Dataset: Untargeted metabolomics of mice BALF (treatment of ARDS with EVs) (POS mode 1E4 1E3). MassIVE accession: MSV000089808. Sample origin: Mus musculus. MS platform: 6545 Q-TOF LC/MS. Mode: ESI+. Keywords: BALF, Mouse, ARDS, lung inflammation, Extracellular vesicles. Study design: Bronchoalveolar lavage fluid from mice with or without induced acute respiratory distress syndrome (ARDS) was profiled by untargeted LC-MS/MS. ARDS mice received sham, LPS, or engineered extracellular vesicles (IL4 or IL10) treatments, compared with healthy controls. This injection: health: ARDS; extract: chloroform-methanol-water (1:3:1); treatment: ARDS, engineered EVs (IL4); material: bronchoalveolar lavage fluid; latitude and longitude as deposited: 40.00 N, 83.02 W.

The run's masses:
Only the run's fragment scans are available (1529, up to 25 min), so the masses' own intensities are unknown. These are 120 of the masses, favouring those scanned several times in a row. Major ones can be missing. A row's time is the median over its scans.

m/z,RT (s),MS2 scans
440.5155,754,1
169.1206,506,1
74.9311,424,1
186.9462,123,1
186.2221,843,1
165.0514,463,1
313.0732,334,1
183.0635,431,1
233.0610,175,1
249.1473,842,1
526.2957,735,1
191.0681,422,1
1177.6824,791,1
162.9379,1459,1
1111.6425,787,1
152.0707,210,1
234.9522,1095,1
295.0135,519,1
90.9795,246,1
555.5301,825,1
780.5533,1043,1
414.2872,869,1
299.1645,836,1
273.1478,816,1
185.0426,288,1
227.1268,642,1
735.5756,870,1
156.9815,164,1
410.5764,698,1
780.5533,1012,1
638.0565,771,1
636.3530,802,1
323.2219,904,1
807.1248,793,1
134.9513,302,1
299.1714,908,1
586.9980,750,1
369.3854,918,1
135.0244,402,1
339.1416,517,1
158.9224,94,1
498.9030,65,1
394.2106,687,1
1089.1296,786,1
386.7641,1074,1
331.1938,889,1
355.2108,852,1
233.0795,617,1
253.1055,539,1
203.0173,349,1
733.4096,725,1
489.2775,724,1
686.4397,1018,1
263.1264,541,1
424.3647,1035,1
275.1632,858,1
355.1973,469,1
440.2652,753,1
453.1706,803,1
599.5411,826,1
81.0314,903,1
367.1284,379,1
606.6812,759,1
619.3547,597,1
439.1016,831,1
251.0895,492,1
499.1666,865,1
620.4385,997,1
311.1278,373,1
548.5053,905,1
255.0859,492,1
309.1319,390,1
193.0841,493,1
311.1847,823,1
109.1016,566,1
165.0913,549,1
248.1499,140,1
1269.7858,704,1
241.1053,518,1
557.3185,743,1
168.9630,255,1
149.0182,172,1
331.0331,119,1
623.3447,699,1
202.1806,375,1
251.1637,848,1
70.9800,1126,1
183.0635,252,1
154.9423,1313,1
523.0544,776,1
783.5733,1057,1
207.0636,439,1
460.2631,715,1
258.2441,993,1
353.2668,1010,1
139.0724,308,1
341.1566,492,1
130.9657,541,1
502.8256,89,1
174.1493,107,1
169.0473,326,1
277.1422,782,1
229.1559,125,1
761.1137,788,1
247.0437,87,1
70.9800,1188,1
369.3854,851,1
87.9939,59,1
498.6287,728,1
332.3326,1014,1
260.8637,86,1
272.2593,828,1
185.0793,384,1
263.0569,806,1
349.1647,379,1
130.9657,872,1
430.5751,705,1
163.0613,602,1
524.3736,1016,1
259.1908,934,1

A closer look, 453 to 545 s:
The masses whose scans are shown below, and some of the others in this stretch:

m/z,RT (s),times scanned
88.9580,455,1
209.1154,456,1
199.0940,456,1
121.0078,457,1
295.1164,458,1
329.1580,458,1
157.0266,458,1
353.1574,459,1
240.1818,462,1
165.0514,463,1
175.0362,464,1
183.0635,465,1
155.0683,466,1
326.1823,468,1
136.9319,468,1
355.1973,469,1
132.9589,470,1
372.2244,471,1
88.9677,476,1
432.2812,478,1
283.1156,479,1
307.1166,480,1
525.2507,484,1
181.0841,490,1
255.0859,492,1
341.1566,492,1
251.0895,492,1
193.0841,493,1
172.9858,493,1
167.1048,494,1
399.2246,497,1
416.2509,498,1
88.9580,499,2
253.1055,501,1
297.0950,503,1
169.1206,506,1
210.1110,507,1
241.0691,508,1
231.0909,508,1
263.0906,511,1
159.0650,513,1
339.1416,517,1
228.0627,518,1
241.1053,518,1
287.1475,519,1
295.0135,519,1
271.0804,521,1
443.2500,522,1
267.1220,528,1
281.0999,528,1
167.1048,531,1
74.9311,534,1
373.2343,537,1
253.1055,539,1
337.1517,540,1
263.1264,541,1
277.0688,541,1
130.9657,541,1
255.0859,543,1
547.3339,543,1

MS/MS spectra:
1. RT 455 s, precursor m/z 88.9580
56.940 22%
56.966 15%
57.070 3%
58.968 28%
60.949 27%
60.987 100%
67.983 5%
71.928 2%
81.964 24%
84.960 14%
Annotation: Reads as inorganic or metal-containing ion. Confidence 0.80.

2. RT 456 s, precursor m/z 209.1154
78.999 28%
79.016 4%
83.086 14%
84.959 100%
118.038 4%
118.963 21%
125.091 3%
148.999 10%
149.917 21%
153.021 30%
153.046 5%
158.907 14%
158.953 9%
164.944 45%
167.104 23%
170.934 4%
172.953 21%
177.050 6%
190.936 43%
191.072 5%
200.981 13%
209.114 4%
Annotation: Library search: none. No formula scored well. Precursor loses C2H2O to 167.104.

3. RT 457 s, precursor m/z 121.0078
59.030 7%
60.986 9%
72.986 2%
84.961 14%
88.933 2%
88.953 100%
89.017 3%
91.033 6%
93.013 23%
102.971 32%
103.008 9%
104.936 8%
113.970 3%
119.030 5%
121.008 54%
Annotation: Reads as inorganic or metal-containing ion. Confidence 0.80.

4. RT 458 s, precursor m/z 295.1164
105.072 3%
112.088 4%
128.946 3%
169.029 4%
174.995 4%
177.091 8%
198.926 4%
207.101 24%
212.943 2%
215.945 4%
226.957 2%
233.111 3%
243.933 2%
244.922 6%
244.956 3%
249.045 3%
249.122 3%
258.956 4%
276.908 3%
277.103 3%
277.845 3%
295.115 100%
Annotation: Ion formula probably C13H20NaO6+.

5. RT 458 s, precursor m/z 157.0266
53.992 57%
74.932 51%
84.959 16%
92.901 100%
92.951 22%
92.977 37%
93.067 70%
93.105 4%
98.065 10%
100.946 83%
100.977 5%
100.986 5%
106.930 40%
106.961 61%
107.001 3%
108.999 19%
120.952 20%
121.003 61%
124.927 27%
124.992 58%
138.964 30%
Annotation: Reads as inorganic or metal-containing ion. Confidence 0.65.

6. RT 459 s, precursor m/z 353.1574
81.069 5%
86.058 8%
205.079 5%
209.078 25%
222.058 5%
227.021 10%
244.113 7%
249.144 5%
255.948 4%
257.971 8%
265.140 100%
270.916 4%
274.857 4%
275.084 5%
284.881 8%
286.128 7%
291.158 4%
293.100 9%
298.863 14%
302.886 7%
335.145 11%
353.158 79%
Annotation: Ion formula probably C14H21N6O5+. Confidence 0.58.
Annotated peaks: 353.158: C14H21N6O5+ (precursor); 335.145: C14H19N6O4+; 265.140: C11H17N6O2+; 209.078: C7H9N6O2+; 81.069: C6H9+
Candidates for C14H20N6O5 [M+H]+, with the chance of each: CC1(C(=O)O)OCC(CO)(Nc2nc(N3CC3)nc(N3CC3)n2)CO1 (in silico): 0.21; other: 0.79

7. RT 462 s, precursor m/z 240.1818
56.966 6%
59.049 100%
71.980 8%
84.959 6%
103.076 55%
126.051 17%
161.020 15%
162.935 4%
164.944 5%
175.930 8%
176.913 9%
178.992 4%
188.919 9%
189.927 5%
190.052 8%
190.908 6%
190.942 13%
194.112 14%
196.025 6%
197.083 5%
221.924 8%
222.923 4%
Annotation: Tentatively Tetraglyme, COCCOCCOCCOCCOC (C10H22O5, [M+NH4]+).

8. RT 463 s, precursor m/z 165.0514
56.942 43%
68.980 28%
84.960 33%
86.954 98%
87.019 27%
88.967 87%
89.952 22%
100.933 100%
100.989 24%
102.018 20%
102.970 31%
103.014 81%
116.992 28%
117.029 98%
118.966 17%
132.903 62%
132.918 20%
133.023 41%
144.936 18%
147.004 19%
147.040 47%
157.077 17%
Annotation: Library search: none. No formula scored well. Precursor loses H2O to 147.040, CH4O to 133.023.

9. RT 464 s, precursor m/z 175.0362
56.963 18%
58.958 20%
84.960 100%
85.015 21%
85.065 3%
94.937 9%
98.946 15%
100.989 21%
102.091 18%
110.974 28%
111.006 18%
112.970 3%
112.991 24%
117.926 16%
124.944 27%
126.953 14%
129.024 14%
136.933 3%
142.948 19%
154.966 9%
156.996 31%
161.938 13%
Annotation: Reads as inorganic or metal-containing ion. Confidence 0.65.

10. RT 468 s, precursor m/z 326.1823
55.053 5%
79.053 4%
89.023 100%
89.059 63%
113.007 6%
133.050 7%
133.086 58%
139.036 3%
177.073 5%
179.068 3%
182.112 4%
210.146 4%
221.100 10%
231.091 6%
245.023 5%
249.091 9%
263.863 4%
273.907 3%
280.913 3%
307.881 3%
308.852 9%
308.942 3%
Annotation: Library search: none. Tentative formulas, best first: C13H28NO8+ 0.55. If right, neutral C13H24O8, [M+NH4]+. If C13H28NO8+: fragments: 133.086 C6H13O3+, 133.050 C5H9O4+, 89.059 C4H9O2+, 89.023 C3H5O3+, 55.053 C4H7+.

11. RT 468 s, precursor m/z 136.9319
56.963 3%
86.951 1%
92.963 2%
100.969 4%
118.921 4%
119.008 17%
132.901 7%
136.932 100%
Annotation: Reads as inorganic or metal-containing ion. Confidence 0.65.

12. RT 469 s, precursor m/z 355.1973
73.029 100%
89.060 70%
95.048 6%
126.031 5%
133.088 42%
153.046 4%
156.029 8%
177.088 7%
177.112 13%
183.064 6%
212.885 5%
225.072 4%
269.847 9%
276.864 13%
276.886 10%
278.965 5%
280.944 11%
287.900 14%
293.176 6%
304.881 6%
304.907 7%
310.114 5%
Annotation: Ion formula probably C15H31O9+. Confidence 0.65.
Annotated peaks: 177.112: C8H17O4+; 89.060: C4H9O2+; 73.029: C3H5O2+
Candidates for C15H30O9 [M+H]+, with the chance of each: O=C(O)CCOCCOCCOCCOCCOCCOCCO: 0.38; COC(=O)COCCOCCOCCOCCOCCOCCO: 0.08; other: 0.54

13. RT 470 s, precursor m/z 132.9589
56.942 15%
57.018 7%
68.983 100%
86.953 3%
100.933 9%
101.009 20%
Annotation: Reads as inorganic or metal-containing ion. Confidence 0.80.

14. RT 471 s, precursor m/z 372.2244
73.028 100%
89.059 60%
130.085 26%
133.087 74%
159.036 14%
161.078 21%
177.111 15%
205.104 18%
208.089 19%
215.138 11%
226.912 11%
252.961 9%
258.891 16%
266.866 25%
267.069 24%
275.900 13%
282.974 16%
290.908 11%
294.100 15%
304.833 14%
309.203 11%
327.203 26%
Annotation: C15H34NO9+; most likely C15H30O9 as [M+NH4]+. No structure assigned.

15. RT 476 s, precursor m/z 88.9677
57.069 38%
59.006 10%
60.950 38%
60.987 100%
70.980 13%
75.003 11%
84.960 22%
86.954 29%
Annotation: Reads as inorganic or metal-containing ion. Confidence 0.80.

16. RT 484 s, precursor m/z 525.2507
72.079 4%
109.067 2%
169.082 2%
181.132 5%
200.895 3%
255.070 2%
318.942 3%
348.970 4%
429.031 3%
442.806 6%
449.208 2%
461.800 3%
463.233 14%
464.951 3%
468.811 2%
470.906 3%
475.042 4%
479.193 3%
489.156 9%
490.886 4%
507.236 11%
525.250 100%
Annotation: Ion formula probably C30H37O8+.

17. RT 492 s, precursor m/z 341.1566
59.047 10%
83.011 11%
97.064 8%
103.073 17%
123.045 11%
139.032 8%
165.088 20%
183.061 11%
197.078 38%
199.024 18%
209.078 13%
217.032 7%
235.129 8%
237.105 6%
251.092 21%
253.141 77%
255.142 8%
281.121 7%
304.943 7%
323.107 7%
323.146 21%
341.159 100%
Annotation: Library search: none. Tentative formulas, best first: C15H26NaO7+ 0.29.

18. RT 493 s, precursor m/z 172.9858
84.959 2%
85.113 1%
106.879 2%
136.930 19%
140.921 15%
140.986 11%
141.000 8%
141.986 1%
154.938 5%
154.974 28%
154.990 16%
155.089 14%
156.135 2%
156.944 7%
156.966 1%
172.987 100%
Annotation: Reads as inorganic or metal-containing ion. Confidence 0.65.

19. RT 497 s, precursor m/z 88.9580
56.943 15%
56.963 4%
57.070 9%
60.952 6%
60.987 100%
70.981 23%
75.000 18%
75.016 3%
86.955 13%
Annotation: Reads as inorganic or metal-containing ion. Confidence 0.80.

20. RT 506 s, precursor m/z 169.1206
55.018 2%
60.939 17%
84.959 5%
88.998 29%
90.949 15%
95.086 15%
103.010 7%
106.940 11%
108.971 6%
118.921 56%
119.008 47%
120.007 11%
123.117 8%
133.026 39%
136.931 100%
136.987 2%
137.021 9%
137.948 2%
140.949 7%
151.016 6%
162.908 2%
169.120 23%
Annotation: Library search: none. No formula scored well.

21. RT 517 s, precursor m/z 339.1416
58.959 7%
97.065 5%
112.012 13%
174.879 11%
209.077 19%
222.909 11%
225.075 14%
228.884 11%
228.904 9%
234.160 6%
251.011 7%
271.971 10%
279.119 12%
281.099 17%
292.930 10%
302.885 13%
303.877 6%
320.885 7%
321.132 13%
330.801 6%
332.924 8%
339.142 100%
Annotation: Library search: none. Tentative formulas, best first: C15H24NaO7+ 0.23. Precursor loses C2H4O2 to 279.119.

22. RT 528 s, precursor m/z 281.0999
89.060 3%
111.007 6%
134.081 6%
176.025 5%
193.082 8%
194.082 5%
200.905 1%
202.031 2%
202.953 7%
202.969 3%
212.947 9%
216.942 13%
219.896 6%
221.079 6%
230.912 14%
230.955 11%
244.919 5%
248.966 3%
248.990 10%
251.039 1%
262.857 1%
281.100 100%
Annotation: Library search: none. No formula scored well.

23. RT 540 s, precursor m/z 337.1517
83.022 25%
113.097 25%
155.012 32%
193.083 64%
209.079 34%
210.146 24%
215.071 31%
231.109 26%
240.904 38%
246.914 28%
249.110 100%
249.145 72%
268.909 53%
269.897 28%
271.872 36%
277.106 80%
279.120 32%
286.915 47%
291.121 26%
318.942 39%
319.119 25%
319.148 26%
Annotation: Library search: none. Tentative formulas, best first: C15H21N4O5+ 0.09.

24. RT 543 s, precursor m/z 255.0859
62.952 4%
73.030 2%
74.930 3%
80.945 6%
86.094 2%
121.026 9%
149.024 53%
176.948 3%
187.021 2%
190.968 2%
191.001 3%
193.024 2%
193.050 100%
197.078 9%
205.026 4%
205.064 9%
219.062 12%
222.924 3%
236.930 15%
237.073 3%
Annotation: C12H15O6+; most likely C12H14O6 as [M+H]+. No structure assigned. This scan alone may not settle the call. Confidence 0.85.
Annotated peaks: 193.050: C10H9O4+
Candidates for C12H14O6 [M+H]+, with the chance of each: Bis(2-Hydroxyethyl) terephthalate, O=C(OCCO)c1ccc(C(=O)OCCO)cc1: 0.30; bis(2-hydroxyethyl) benzene-1,2-dicarboxylate, O=C(OCCO)c1ccccc1C(=O)OCCO: 0.07; 2-[2-(2-hydroxyethoxy)ethoxycarbonyl]benzoic acid, O=C(O)c1ccccc1C(=O)OCCOCCO: 0.04; 4-[2-(2-hydroxyethoxy)ethoxycarbonyl]benzoic acid, O=C(O)c1ccc(C(=O)OCCOCCO)cc1: 0.03; other: 0.56

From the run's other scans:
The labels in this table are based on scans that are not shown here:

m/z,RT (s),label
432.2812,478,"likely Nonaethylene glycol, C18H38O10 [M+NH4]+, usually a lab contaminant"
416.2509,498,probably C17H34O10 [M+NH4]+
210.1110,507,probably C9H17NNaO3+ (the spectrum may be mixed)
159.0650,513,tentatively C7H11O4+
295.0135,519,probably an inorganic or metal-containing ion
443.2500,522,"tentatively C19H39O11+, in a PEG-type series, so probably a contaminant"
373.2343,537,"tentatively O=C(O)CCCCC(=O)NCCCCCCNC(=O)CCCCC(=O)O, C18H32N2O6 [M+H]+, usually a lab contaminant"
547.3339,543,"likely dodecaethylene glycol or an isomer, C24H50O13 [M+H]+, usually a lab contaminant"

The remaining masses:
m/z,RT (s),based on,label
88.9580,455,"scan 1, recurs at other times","probably an inorganic or metal-containing ion (perhaps background, or a peak's tail)"
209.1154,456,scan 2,unlabelled
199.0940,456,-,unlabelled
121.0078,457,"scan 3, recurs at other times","probably an inorganic or metal-containing ion (perhaps background, or a peak's tail)"
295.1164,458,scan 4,tentatively C13H20NaO6+
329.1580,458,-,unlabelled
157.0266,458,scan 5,probably an inorganic or metal-containing ion
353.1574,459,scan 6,tentatively C14H21N6O5+
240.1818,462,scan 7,"tentatively Tetraglyme, C10H22O5 [M+NH4]+, usually a lab contaminant"
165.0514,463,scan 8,unlabelled
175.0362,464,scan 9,probably an inorganic or metal-containing ion
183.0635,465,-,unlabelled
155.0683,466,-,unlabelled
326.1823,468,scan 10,unlabelled
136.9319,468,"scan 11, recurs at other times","probably an inorganic or metal-containing ion (perhaps background, or a peak's tail)"
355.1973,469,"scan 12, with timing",probably [M+H]+ of the molecule that gives 372.2244 (C15H30O9)
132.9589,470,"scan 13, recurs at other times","probably an inorganic or metal-containing ion (perhaps background, or a peak's tail)"
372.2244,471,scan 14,probably C15H30O9 [M+NH4]+
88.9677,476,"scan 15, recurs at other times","probably an inorganic or metal-containing ion (perhaps background, or a peak's tail)"
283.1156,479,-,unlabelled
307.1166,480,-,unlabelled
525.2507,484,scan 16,tentatively C30H37O8+
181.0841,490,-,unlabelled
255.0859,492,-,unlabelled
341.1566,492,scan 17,unlabelled
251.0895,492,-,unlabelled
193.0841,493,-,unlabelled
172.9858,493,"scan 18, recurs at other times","probably an inorganic or metal-containing ion (perhaps background, or a peak's tail)"
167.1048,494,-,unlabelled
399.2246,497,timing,probably [M+H]+ of the molecule that gives 416.2509 (C17H34O10)
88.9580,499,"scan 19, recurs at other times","probably an inorganic or metal-containing ion (perhaps background, or a peak's tail)"
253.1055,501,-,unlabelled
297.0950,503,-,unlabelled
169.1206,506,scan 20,unlabelled
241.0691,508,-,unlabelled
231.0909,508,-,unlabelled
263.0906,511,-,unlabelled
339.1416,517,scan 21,unlabelled
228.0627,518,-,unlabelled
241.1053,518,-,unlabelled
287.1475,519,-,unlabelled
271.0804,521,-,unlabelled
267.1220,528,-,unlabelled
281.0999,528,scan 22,unlabelled
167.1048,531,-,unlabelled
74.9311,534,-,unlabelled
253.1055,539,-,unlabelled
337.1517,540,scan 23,unlabelled
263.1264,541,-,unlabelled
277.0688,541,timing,probably [M+Na]+ of the molecule that gives 255.0859 (C12H14O6)
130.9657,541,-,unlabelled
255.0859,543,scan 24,probably C12H14O6 [M+H]+

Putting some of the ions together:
- At 471 s, 2 masses probably come from one molecule, C15H30O9: 372.2244 [M+NH4]+ and 355.1973 [M+H]+.
- At 498 s, 2 masses probably come from one molecule, C17H34O10: 416.2509 [M+NH4]+ and 399.2246 [M+H]+.
- At 543 s, 2 masses probably come from one molecule, C12H14O6: 255.0859 [M+H]+ and 277.0688 [M+Na]+.